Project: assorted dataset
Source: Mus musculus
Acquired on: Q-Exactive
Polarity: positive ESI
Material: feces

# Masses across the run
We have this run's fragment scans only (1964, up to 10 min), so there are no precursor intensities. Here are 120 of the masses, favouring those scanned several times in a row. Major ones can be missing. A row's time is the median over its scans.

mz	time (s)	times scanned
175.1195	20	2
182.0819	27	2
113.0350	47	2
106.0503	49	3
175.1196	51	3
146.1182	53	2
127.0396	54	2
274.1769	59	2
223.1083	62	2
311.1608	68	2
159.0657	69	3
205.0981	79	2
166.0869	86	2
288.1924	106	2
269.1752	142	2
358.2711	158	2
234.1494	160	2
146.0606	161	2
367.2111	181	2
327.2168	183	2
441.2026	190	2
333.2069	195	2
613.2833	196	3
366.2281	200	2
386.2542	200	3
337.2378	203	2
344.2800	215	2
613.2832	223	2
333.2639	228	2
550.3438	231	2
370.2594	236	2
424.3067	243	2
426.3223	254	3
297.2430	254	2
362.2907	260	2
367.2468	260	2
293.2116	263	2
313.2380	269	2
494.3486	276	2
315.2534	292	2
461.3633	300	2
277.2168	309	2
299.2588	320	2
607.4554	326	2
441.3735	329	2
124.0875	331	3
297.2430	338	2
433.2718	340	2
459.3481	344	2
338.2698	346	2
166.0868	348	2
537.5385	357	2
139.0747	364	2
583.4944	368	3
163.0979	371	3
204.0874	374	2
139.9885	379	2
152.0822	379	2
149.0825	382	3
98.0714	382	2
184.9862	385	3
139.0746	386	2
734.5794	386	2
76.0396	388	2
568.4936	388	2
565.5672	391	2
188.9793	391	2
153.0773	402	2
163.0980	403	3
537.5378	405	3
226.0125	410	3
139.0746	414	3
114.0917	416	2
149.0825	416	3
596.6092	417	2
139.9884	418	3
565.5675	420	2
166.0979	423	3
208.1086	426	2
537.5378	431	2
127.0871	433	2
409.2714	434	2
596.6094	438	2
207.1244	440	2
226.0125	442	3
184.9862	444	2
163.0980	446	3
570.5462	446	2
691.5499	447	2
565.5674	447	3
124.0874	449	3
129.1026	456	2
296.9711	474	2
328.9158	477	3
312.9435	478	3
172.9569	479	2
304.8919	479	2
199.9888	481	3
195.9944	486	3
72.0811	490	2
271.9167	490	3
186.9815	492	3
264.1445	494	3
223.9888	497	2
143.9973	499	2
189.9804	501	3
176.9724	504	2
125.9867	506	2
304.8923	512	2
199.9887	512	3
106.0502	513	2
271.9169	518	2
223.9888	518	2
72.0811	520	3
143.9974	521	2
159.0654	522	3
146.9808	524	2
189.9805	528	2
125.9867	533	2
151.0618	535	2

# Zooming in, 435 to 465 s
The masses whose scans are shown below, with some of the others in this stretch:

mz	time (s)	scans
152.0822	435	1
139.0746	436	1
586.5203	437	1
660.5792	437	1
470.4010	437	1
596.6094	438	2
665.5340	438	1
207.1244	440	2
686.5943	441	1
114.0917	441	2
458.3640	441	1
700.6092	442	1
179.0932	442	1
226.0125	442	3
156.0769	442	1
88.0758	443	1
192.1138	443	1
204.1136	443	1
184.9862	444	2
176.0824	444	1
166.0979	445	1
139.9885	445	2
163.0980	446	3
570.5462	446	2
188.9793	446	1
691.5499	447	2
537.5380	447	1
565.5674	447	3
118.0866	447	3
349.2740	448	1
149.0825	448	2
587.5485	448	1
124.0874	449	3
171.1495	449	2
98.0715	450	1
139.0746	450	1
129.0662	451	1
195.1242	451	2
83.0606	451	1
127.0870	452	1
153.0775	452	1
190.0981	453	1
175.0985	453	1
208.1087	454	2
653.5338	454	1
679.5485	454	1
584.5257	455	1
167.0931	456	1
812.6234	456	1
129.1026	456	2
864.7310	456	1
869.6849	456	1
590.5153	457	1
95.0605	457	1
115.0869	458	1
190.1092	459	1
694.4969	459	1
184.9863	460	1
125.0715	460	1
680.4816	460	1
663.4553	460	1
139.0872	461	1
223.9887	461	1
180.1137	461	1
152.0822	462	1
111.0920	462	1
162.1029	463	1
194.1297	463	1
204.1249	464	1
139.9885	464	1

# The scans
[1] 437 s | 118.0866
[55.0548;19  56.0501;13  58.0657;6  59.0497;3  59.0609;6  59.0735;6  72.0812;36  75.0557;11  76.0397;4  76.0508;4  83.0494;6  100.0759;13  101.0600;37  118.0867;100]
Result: The ion is C5H12NO2+. Likely class: Fatty Acyls.
Annotated peaks:
  m/z 55.0548 C4H7+ (CH5NO2 lost)
  m/z 56.0501 C3H6N+ (C2H6O2 lost)
  m/z 58.0657 C3H8N+ (C2H4O2 lost)
  m/z 59.0497 C3H7O+ (C2H5NO lost)
  m/z 72.0812 C4H10N+ (CH2O2 lost)
  m/z 76.0397 C2H6NO2+ (C3H6 lost)
  m/z 83.0494 C5H7O+ (H2O + NH3 lost)
  m/z 100.0759 C5H10NO+ (H2O lost)
  m/z 101.0600 C5H9O2+ (NH3 lost)
  m/z 118.0867 C5H12NO2+ (precursor)

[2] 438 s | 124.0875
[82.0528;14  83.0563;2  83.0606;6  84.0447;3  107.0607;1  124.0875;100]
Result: The ion is C6H10N3+.
Annotated peaks:
  m/z 83.0606 C4H7N2+ (C2H3N lost)
  m/z 107.0607 C6H7N2+ (NH3 lost)
  m/z 124.0875 C6H10N3+ (precursor)

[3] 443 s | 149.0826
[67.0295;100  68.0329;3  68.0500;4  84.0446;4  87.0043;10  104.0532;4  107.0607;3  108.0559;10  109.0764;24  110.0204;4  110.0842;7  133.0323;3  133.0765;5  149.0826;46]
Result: The ion is C7H9N4+.
Annotated peaks:
  m/z 67.0295 C3H3N2+ (C4H6N2 lost)
  m/z 108.0559 C5H6N3+ (C2H3N lost)
  m/z 109.0764 C6H9N2+ (CN2 lost)
  m/z 149.0826 C7H9N4+ (precursor)
Ranked candidates for C7H8N4 [M+H]+:
  (2,6-dimethylpyrimidin-4-yl)cyanamide, Cc1cc(NC#N)nc(C)n1 0.08
  Cc1nc(C)nc(CC#N)n1 (in silico) 0.03
  other 0.89

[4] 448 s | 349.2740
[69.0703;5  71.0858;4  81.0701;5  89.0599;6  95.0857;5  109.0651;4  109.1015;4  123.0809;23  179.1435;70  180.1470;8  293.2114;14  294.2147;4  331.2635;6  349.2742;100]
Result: The ion is C22H37O3+.
Annotated peaks:
  m/z 69.0703 C5H9+
  m/z 71.0858 C5H11+
  m/z 81.0701 C6H9+
  m/z 95.0857 C7H11+
  m/z 109.0651 C7H9O+
  m/z 109.1015 C8H13+
  m/z 123.0809 C8H11O+
  m/z 179.1435 C12H19O+ (C10H18O2 lost)
  m/z 293.2114 C18H29O3+ (C4H8 lost)
  m/z 331.2635 C22H35O2+ (H2O lost)
  m/z 349.2742 C22H37O3+ (precursor)

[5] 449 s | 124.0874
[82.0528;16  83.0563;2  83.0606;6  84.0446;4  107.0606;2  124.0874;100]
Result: The ion is C6H10N3+.
Annotated peaks:
  m/z 83.0606 C4H7N2+ (C2H3N lost)
  m/z 107.0606 C6H7N2+ (NH3 lost)
  m/z 124.0874 C6H10N3+ (precursor)

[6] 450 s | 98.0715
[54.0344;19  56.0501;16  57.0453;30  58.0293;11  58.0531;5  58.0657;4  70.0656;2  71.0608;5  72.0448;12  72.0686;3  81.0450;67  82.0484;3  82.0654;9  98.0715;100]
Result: The ion is C4H8N3+.
Annotated peaks:
  m/z 54.0344 C3H4N+ (CH4N2 lost)
  m/z 56.0501 C3H6N+ (CH2N2 lost)
  m/z 57.0453 C2H5N2+ (C2H3N lost)
  m/z 58.0657 C3H8N+ (CN2 lost)
  m/z 71.0608 C3H7N2+ (HCN lost)
  m/z 81.0450 C4H5N2+ (NH3 lost)
  m/z 98.0715 C4H8N3+ (precursor)

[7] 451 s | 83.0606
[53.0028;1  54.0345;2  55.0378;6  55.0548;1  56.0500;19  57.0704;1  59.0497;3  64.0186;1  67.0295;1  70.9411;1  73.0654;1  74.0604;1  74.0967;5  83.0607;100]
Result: Likely formula C4H6N2 ([M+H]+, ion C4H7N2+).
Annotated peaks:
  m/z 54.0345 C3H4N+ (CH3N lost)
  m/z 56.0500 C3H6N+ (HCN lost)
  m/z 67.0295 C3H3N2+ (CH4 lost)
  m/z 83.0607 C4H7N2+ (precursor)
Ranked candidates for C4H6N2 [M+H]+:
  1-Methylimidazole, Cn1ccnc1 0.18
  4-methylimidazole, Cc1cnc[nH]1 0.07
  other 0.75

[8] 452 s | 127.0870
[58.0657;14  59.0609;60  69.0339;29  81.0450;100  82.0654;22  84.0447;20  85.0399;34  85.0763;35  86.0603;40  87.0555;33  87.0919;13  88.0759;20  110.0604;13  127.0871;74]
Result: The ion is C6H11N2O+.
Annotated peaks:
  m/z 58.0657 C3H8N+ (C3H3NO lost)
  m/z 59.0609 C2H7N2+ (C4H4O lost)
  m/z 69.0339 C4H5O+ (C2H6N2 lost)
  m/z 81.0450 C4H5N2+ (C2H6O lost)
  m/z 82.0654 C5H8N+ (CH3NO lost)
  m/z 84.0447 C4H6NO+ (C2H5N lost)
  m/z 85.0399 C3H5N2O+ (C3H6 lost)
  m/z 85.0763 C4H9N2+ (C2H2O lost)
  m/z 86.0603 C4H8NO+ (C2H3N lost)
  m/z 87.0555 C3H7N2O+ (C3H4 lost)
  m/z 88.0759 C4H10NO+ (C2HN lost)
  m/z 110.0604 C6H8NO+ (NH3 lost)
  m/z 127.0871 C6H11N2O+ (precursor)

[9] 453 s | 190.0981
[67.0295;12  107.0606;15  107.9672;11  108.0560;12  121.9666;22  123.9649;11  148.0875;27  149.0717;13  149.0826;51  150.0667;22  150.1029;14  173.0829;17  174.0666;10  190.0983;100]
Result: Tentative composition C10H12N3O+. This ion alone may not settle the call.
Annotated peaks:
  m/z 67.0295 C3H3N2+ (C7H9NO lost)
  m/z 107.0606 C6H7N2+ (C4H5NO lost)
  m/z 108.0560 C5H6N3+ (C5H6O lost)
  m/z 148.0875 C8H10N3+ (C2H2O lost)
  m/z 149.0717 C8H9N2O+ (C2H3N lost)
  m/z 150.0667 C7H8N3O+ (C3H4 lost)
  m/z 174.0666 C9H8N3O+ (CH4 lost)
  m/z 190.0983 C10H12N3O+ (precursor)

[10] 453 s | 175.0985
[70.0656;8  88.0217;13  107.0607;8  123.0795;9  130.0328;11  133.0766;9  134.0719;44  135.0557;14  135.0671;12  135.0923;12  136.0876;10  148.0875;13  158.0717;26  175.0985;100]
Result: The ion is C9H11N4+.
Annotated peaks:
  m/z 70.0656 C4H8N+ (C5H3N3 lost)
  m/z 107.0607 C6H7N2+ (C3H4N2 lost)
  m/z 123.0795 C6H9N3+•
  m/z 133.0766 C8H9N2+ (CH2N2 lost)
  m/z 134.0719 C7H8N3+ (C2H3N lost)
  m/z 135.0671 C6H7N4+ (C3H4 lost)
  m/z 135.0923 C8H11N2+ (CN2 lost)
  m/z 136.0876 C7H10N3+ (C2HN lost)
  m/z 148.0875 C8H10N3+ (HCN lost)
  m/z 158.0717 C9H8N3+ (NH3 lost)
  m/z 175.0985 C9H11N4+ (precursor)

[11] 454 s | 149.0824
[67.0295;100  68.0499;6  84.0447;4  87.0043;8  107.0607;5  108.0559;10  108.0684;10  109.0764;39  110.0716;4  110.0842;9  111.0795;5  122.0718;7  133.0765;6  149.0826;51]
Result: The ion is C7H9N4+.
Annotated peaks:
  m/z 67.0295 C3H3N2+ (C4H6N2 lost)
  m/z 68.0499 C4H6N+ (C3H3N3 lost)
  m/z 107.0607 C6H7N2+ (CH2N2 lost)
  m/z 108.0559 C5H6N3+ (C2H3N lost)
  m/z 108.0684 C6H8N2+•
  m/z 109.0764 C6H9N2+ (CN2 lost)
  m/z 122.0718 C6H8N3+ (HCN lost)
  m/z 149.0826 C7H9N4+ (precursor)

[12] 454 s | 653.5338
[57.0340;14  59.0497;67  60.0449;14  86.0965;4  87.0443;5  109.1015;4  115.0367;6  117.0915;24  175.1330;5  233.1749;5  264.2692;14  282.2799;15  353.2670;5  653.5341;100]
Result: Small ions: 117.0915 C6H13O2+, 109.1015 C8H13+, 87.0443 C4H7O2+, 86.0965 C5H12N+, 60.0449 C2H6NO+, 59.0497 C3H7O+, 57.0340 C3H5O+.

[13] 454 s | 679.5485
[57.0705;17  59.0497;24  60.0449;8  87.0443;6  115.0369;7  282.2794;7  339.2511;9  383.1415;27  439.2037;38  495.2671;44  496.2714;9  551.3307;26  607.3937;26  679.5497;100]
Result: Tentative composition C39H76NaO7+. This ion alone may not settle the call. Some main peaks are unassigned, so the spectrum may be mixed.

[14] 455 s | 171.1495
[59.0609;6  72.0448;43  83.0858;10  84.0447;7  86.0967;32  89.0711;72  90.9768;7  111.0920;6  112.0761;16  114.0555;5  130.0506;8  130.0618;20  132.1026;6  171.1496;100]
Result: Likely formula C9H18N2O ([M+H]+, ion C9H19N2O+).
Annotated peaks:
  m/z 59.0609 C2H7N2+ (C7H12O lost)
  m/z 72.0448 C3H6NO+ (C6H13N lost)
  m/z 83.0858 C6H11+ (C3H8N2O lost)
  m/z 84.0447 C4H6NO+ (C5H13N lost)
  m/z 86.0967 C5H12N+ (C4H7NO lost)
  m/z 89.0711 C3H9N2O+ (C6H10 lost)
  m/z 111.0920 C6H11N2+ (C3H8O lost)
  m/z 112.0761 C6H10NO+ (C3H9N lost)
  m/z 171.1496 C9H19N2O+ (precursor)
Ranked candidates for C9H18N2O [M+H]+:
  3-Cyclohexyl-1,1-dimethylurea, CN(C)C(=O)NC1CCCCC1 0.45
  other 0.55

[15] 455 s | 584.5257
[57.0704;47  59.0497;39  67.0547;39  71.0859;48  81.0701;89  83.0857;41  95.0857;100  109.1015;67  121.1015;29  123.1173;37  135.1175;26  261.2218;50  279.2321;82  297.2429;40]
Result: Likely formula C35H66O5 ([M+NH4]+, ion C35H70NO5+).
Annotated peaks:
  m/z 57.0704 C4H9+
  m/z 59.0497 C3H7O+
  m/z 67.0547 C5H7+
  m/z 71.0859 C5H11+
  m/z 81.0701 C6H9+
  m/z 83.0857 C6H11+
  m/z 95.0857 C7H11+
  m/z 109.1015 C8H13+
  m/z 123.1173 C9H15+
  m/z 135.1175 C10H15+
  m/z 261.2218 C18H29O+
  m/z 279.2321 C18H31O2+
  m/z 297.2429 C18H33O3+

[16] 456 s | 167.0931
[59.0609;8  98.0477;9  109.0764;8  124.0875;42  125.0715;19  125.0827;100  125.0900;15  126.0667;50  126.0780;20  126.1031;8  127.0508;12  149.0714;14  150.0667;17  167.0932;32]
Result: The ion is C7H11N4O+.
Annotated peaks:
  m/z 59.0609 C2H7N2+ (C5H4N2O lost)
  m/z 109.0764 C6H9N2+ (CH2N2O lost)
  m/z 124.0875 C6H10N3+ (HNCO lost)
  m/z 125.0715 C6H9N2O+ (CH2N2 lost)
  m/z 125.0827 C5H9N4+ (C2H2O lost)
  m/z 126.0667 C5H8N3O+ (C2H3N lost)
  m/z 150.0667 C7H8N3O+ (NH3 lost)
  m/z 167.0932 C7H11N4O+ (precursor)

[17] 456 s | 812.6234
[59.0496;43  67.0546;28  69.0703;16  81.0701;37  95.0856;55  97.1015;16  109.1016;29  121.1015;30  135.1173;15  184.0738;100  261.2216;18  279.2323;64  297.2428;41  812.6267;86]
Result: Small ions: 135.1173 C10H15+, 109.1016 C8H13+, 97.1015 C7H13+, 95.0856 C7H11+, 81.0701 C6H9+, 69.0703 C5H9+, 67.0546 C5H7+, 59.0496 C3H7O+.

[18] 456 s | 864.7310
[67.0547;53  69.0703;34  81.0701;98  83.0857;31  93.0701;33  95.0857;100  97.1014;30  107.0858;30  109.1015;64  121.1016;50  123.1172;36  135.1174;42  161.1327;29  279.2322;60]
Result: Small ions: 161.1327 C12H17+, 135.1174 C10H15+, 123.1172 C9H15+, 109.1015 C8H13+, 107.0858 C8H11+, 97.1014 C7H13+, 95.0857 C7H11+, 93.0701 C7H9+, 83.0857 C6H11+, 81.0701 C6H9+, 69.0703 C5H9+, 67.0547 C5H7+.

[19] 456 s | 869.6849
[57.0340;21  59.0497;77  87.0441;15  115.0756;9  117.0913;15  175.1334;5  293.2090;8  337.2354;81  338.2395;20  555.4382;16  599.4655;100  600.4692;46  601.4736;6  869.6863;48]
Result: Small ions: 117.0913 C6H13O2+, 115.0756 C6H11O2+, 87.0441 C4H7O2+, 59.0497 C3H7O+, 57.0340 C3H5O+.

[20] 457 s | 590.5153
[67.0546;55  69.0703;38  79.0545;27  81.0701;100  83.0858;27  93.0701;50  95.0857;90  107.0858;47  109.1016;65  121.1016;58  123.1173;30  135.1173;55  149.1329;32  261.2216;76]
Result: Likely formula C37H64O4 ([M+NH4]+, ion C37H68NO4+).
Annotated peaks:
  m/z 67.0546 C5H7+
  m/z 69.0703 C5H9+
  m/z 79.0545 C6H7+
  m/z 81.0701 C6H9+
  m/z 83.0858 C6H11+
  m/z 93.0701 C7H9+
  m/z 95.0857 C7H11+
  m/z 107.0858 C8H11+
  m/z 109.1016 C8H13+
  m/z 123.1173 C9H15+
  m/z 135.1173 C10H15+
  m/z 149.1329 C11H17+
  m/z 261.2216 C18H29O+

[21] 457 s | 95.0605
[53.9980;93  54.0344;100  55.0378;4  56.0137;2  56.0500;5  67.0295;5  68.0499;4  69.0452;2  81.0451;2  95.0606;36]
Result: The ion is C5H7N2+.
Annotated peaks:
  m/z 54.0344 C3H4N+ (C2H3N lost)
  m/z 56.0500 C3H6N+ (C2HN lost)
  m/z 67.0295 C3H3N2+ (C2H4 lost)
  m/z 68.0499 C4H6N+ (HCN lost)
  m/z 95.0606 C5H7N2+ (precursor)

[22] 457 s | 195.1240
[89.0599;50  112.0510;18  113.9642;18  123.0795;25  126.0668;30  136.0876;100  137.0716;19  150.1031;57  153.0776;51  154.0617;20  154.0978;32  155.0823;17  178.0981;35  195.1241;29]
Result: Tentative composition C9H15N4O+. This spectrum alone may not be enough to confirm it.
Annotated peaks:
  m/z 112.0510 C4H6N3O+ (C5H9N lost)
  m/z 123.0795 C6H9N3+•
  m/z 126.0668 C5H8N3O+ (C4H7N lost)
  m/z 136.0876 C7H10N3+ (C2H5NO lost)
  m/z 137.0716 C7H9N2O+ (C2H6N2 lost)
  m/z 150.1031 C8H12N3+ (CH3NO lost)
  m/z 153.0776 C6H9N4O+ (C3H6 lost)
  m/z 154.0978 C7H12N3O+ (C2H3N lost)
  m/z 178.0981 C9H12N3O+ (NH3 lost)
  m/z 195.1241 C9H15N4O+ (precursor)

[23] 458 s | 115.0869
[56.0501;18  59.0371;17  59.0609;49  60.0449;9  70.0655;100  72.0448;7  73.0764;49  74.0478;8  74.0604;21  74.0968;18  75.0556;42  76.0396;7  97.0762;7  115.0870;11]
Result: Likely formula C5H10N2O ([M+H]+, ion C5H11N2O+).
Annotated peaks:
  m/z 56.0501 C3H6N+ (C2H5NO lost)
  m/z 59.0609 C2H7N2+ (C3H4O lost)
  m/z 60.0449 C2H6NO+ (C3H5N lost)
  m/z 70.0655 C4H8N+ (CH3NO lost)
  m/z 72.0448 C3H6NO+ (C2H5N lost)
  m/z 73.0764 C3H9N2+ (C2H2O lost)
  m/z 74.0604 C3H8NO+ (C2H3N lost)
  m/z 75.0556 C2H7N2O+ (C3H4 lost)
  m/z 97.0762 C5H9N2+ (H2O lost)
  m/z 115.0870 C5H11N2O+ (precursor)

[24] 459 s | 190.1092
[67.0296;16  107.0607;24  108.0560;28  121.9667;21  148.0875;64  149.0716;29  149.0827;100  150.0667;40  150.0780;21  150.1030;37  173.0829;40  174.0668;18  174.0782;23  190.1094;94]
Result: Tentative composition C9H12N5+.
Annotated peaks:
  m/z 67.0296 C3H3N2+ (C6H9N3 lost)
  m/z 107.0607 C6H7N2+ (C3H5N3 lost)
  m/z 108.0560 C5H6N3+ (C4H6N2 lost)
  m/z 148.0875 C8H10N3+ (CH2N2 lost)
  m/z 149.0827 C7H9N4+ (C2H3N lost)
  m/z 150.0780 C6H8N5+ (C3H4 lost)
  m/z 150.1030 C8H12N3+ (CN2 lost)
  m/z 173.0829 C9H9N4+ (NH3 lost)
  m/z 174.0782 C8H8N5+ (CH4 lost)
  m/z 190.1094 C9H12N5+ (precursor)

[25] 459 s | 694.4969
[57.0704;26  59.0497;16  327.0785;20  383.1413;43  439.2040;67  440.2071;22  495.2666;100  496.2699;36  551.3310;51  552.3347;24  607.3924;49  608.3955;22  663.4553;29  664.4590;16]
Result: Neutral losses: CH5N to 663.4553. Small ions: 59.0497 C3H7O+, 57.0704 C4H9+. Ranked ion formulas (unconfirmed): C43H69NO4P+, score 0.16.

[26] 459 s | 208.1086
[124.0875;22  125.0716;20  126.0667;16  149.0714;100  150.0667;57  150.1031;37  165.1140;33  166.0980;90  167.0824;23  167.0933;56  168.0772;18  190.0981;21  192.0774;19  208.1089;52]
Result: The ion is C10H14N3O2+.
Annotated peaks:
  m/z 124.0875 C6H10N3+ (C4H4O2 lost)
  m/z 125.0716 C6H9N2O+ (C4H5NO lost)
  m/z 126.0667 C5H8N3O+ (C5H6O lost)
  m/z 149.0714 C8H9N2O+ (C2H5NO lost)
  m/z 150.0667 C7H8N3O+ (C3H6O lost)
  m/z 150.1031 C8H12N3+ (C2H2O2 lost)
  m/z 166.0980 C8H12N3O+ (C2H2O lost)
  m/z 167.0824 C8H11N2O2+ (C2H3N lost)
  m/z 168.0772 C7H10N3O2+ (C3H4 lost)
  m/z 190.0981 C10H12N3O+ (H2O lost)
  m/z 192.0774 C9H10N3O2+ (CH4 lost)
  m/z 208.1089 C10H14N3O2+ (precursor)

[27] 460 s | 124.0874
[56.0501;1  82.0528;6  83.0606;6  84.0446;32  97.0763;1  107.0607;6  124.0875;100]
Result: Likely formula C6H9N3 ([M+H]+, ion C6H10N3+).

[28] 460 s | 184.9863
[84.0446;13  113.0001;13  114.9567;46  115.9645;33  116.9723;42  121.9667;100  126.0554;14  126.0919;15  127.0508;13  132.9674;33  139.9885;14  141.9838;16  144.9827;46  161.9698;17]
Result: Likely inorganic or metal-containing ion.

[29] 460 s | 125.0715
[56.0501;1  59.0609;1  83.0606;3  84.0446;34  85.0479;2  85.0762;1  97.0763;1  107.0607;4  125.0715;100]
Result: The ion is C6H9N2O+.
Annotated peaks:
  m/z 83.0606 C4H7N2+ (C2H2O lost)
  m/z 84.0446 C4H6NO+ (C2H3N lost)
  m/z 107.0607 C6H7N2+ (H2O lost)
  m/z 125.0715 C6H9N2O+ (precursor)

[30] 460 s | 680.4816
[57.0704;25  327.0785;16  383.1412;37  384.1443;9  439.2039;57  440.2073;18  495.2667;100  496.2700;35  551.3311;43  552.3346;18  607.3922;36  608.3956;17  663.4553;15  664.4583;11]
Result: Likely Tris(2,4-di-tert-butylphenyl)phosphate, CC(C)(C)c1ccc(OP(=O)(Oc2ccc(C(C)(C)C)cc2C(C)(C)C)Oc2ccc(C(C)(C)C)cc2C(C)(C)C)c(C(C)(C)C)c1 (C42H63O4P, [M+NH4]+). Likely class: Organic phosphoric acids and derivatives.
Annotated peaks:
  m/z 57.0704 C4H9+ (piece *C(C)(C)C)
  m/z 327.0785 C18H16O4P+
  m/z 383.1412 C22H24O4P+
  m/z 439.2039 C26H32O4P+
  m/z 495.2667 C30H40O4P+ (C12H27N lost)
  m/z 551.3311 C34H48O4P+ (C8H19N lost)
  m/z 607.3922 C38H56O4P+ (C4H11N lost)
  m/z 663.4553 C42H64O4P+ (NH3 lost)
Ranked candidates for C42H63O4P [M+NH4]+:
  Tris(2,4-di-tert-butylphenyl)phosphate, CC(C)(C)c1ccc(OP(=O)(Oc2ccc(C(C)(C)C)cc2C(C)(C)C)Oc2ccc(C(C)(C)C)cc2C(C)(C)C)c(C(C)(C)C)c1 0.86
  other 0.14

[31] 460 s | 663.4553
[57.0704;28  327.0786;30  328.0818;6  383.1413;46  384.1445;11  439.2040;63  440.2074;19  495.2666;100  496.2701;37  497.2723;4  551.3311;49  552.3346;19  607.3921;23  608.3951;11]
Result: Appears at about the same time as scan 30, and the two masses fit one molecule, C42H63O4P, as [M+NH4]+ there and [M+H]+ here. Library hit: Tris(2,4-di-tert-butylphenyl)phosphate; C42H63O4P; [M+H]+; CC(C)(C)c1ccc(OP(=O)(Oc2ccc(C(C)(C)C)cc2C(C)(C)C)Oc2ccc(C(C)(C)C)cc2C(C)(C)C)c(C(C)(C)C)c1. Belongs to Organic phosphoric acids and derivatives.
Annotated peaks:
  m/z 327.0786 C18H16O4P+
  m/z 383.1413 C22H24O4P+
  m/z 439.2040 C26H32O4P+
  m/z 495.2666 C30H40O4P+ (C12H24 lost)
  m/z 551.3311 C34H48O4P+ (C8H16 lost)
  m/z 607.3921 C38H56O4P+ (C4H8 lost)

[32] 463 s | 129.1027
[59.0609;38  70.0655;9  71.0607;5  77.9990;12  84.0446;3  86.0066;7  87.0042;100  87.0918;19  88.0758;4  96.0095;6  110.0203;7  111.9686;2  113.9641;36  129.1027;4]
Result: Tentative composition C6H13N2O+. A better scan would help confirm this. Some main peaks are unassigned, so the spectrum may be mixed.

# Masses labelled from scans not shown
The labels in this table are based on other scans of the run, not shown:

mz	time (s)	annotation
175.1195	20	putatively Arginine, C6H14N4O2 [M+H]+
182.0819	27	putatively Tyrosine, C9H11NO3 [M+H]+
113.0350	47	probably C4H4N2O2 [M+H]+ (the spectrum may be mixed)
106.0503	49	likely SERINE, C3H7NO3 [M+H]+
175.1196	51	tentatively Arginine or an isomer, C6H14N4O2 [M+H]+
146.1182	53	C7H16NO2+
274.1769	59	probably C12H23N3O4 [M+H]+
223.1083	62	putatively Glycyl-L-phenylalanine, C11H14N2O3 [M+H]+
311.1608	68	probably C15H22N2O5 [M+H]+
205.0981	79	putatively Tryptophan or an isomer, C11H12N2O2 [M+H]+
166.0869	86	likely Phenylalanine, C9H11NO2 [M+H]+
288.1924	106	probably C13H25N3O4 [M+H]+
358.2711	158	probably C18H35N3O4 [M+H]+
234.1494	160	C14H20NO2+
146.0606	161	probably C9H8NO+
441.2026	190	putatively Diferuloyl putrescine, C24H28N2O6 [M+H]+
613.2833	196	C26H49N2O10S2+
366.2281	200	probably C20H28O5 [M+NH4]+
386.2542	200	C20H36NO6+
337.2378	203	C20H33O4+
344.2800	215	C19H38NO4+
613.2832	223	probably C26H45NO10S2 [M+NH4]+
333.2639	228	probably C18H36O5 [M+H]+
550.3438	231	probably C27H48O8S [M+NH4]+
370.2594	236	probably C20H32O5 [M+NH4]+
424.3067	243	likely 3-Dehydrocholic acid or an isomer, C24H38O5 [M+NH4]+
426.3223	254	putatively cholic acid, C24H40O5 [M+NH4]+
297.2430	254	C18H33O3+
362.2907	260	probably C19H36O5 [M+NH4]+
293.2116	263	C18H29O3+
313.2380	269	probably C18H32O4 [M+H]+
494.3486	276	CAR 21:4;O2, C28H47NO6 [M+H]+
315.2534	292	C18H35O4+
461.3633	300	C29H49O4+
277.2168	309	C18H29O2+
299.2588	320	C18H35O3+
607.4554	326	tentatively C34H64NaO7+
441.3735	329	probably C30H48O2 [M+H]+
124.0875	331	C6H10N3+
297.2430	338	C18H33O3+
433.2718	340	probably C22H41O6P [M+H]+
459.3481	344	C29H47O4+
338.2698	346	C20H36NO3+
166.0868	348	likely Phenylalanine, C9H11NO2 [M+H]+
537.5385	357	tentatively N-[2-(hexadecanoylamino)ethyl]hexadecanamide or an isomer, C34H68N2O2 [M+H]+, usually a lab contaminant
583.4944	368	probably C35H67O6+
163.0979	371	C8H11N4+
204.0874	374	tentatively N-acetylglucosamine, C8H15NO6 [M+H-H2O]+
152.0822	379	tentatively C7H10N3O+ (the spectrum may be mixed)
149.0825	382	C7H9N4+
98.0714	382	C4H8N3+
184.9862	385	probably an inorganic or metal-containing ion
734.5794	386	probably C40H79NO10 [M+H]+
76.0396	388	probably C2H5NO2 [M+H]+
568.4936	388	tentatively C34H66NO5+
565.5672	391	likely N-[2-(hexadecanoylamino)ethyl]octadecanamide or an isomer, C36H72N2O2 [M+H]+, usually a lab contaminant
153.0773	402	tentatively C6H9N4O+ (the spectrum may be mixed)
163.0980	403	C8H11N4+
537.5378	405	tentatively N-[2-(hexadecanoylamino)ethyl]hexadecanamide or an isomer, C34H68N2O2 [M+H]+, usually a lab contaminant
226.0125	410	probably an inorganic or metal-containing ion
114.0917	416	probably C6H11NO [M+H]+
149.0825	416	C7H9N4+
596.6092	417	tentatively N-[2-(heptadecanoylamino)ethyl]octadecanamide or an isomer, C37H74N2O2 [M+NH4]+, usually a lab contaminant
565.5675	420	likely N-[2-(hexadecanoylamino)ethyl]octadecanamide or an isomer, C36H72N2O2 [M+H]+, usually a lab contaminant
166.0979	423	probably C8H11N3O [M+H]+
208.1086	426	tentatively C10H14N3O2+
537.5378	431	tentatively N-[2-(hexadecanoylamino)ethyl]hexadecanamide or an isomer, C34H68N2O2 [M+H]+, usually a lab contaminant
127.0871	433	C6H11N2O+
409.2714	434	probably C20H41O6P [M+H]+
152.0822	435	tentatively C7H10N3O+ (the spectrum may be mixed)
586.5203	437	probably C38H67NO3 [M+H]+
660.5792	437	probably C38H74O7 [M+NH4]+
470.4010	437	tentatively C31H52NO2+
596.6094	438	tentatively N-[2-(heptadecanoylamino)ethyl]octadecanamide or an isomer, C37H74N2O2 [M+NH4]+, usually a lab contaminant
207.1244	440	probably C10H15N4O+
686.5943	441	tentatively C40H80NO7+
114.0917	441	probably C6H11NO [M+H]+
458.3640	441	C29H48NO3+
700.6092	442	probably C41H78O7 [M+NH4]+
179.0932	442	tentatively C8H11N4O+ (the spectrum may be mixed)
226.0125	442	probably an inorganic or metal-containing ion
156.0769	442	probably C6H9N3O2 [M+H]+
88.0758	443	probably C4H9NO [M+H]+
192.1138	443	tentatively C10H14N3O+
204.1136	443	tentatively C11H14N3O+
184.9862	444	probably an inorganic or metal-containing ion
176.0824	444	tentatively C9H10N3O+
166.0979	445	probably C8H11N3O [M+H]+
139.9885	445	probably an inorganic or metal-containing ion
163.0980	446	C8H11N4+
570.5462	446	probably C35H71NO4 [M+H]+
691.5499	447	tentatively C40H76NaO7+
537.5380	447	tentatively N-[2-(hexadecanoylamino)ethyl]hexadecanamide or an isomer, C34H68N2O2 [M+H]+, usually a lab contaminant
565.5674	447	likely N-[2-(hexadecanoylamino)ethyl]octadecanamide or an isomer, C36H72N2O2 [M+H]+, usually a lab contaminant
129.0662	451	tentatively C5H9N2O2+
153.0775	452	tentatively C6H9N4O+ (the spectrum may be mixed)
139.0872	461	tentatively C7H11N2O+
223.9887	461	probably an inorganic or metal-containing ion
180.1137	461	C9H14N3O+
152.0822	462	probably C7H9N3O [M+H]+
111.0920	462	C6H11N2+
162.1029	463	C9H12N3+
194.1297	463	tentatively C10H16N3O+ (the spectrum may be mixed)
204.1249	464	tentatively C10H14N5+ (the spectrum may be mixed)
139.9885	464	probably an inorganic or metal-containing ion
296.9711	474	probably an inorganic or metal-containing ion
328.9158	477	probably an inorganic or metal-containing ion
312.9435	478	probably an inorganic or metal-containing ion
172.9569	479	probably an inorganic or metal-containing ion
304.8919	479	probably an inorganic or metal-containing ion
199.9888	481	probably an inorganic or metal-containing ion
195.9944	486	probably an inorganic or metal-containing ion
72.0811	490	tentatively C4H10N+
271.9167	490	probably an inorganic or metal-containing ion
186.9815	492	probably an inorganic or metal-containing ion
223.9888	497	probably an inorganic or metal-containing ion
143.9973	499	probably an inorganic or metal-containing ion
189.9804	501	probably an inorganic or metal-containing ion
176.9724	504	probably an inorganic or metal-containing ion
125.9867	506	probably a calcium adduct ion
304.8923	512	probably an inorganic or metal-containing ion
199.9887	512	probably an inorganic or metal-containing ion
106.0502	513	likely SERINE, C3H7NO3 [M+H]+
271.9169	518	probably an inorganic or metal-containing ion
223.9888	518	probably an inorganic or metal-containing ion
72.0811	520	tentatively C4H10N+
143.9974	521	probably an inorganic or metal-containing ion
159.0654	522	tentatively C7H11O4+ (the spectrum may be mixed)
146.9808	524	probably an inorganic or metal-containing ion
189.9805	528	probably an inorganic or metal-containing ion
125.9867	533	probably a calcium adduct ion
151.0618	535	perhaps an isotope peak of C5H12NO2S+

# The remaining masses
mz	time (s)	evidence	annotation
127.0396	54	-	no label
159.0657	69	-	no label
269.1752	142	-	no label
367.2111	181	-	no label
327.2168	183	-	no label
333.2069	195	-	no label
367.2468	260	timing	probably [M+Na]+ of the molecule that gives 362.2907 (C19H36O5)
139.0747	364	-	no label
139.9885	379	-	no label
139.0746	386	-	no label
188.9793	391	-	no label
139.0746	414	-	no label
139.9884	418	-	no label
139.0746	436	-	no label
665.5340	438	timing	probably [M+Na]+ of the molecule that gives 660.5792 (C38H74O7)
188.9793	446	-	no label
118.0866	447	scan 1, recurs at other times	C5H12NO2+ (perhaps background, or a peak's tail)
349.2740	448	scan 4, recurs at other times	C22H37O3+ (perhaps background, or a peak's tail)
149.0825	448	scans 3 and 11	C7H9N4+
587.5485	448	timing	probably [M+Na]+ of the molecule that gives 565.5674 (likely N-[2-(hexadecanoylamino)ethyl]octadecanamide or an isomer), usually a lab contaminant
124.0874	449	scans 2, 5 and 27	probably C6H9N3 [M+H]+
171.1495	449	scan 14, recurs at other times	probably C9H18N2O [M+H]+ (perhaps background, or a peak's tail)
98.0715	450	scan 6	C4H8N3+
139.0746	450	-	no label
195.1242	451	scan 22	tentatively C9H15N4O+
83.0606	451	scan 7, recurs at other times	probably C4H6N2 [M+H]+ (perhaps background, or a peak's tail)
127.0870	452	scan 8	C6H11N2O+
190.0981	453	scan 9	tentatively C10H12N3O+
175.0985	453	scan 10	C9H11N4+
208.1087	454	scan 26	C10H14N3O2+
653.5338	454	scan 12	no label
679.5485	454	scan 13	tentatively C39H76NaO7+ (the spectrum may be mixed)
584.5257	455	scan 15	probably C35H66O5 [M+NH4]+
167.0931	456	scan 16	C7H11N4O+
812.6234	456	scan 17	no label
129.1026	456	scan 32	tentatively C6H13N2O+ (the spectrum may be mixed)
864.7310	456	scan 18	no label
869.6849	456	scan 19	no label
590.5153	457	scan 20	probably C37H64O4 [M+NH4]+
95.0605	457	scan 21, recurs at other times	C5H7N2+ (perhaps background, or a peak's tail)
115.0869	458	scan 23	probably C5H10N2O [M+H]+
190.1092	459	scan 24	tentatively C9H12N5+
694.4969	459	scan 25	no label
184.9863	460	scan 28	probably an inorganic or metal-containing ion
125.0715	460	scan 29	C6H9N2O+
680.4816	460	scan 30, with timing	probably [M+NH4]+ of the molecule that gives 663.4553 (putatively Tris(2,4-di-tert-butylphenyl)phosphate), usually a lab contaminant
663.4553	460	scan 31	putatively Tris(2,4-di-tert-butylphenyl)phosphate, C42H63O4P [M+H]+, usually a lab contaminant
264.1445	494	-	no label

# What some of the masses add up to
- At 260 s, 2 masses probably come from one molecule, C19H36O5: 362.2907 [M+NH4]+ and 367.2468 [M+Na]+.
- At 437 s, 2 masses probably come from one molecule, C38H74O7: 660.5792 [M+NH4]+ and 665.5340 [M+Na]+.
- At 447 s, 2 masses probably come from one molecule, likely N-[2-(hexadecanoylamino)ethyl]octadecanamide or an isomer (C36H72N2O2), usually a lab contaminant: 565.5674 [M+H]+ and 587.5485 [M+Na]+.
- At 460 s, 2 masses probably come from one molecule, putatively Tris(2,4-di-tert-butylphenyl)phosphate (C42H63O4P), usually a lab contaminant: 663.4553 [M+H]+ and 680.4816 [M+NH4]+.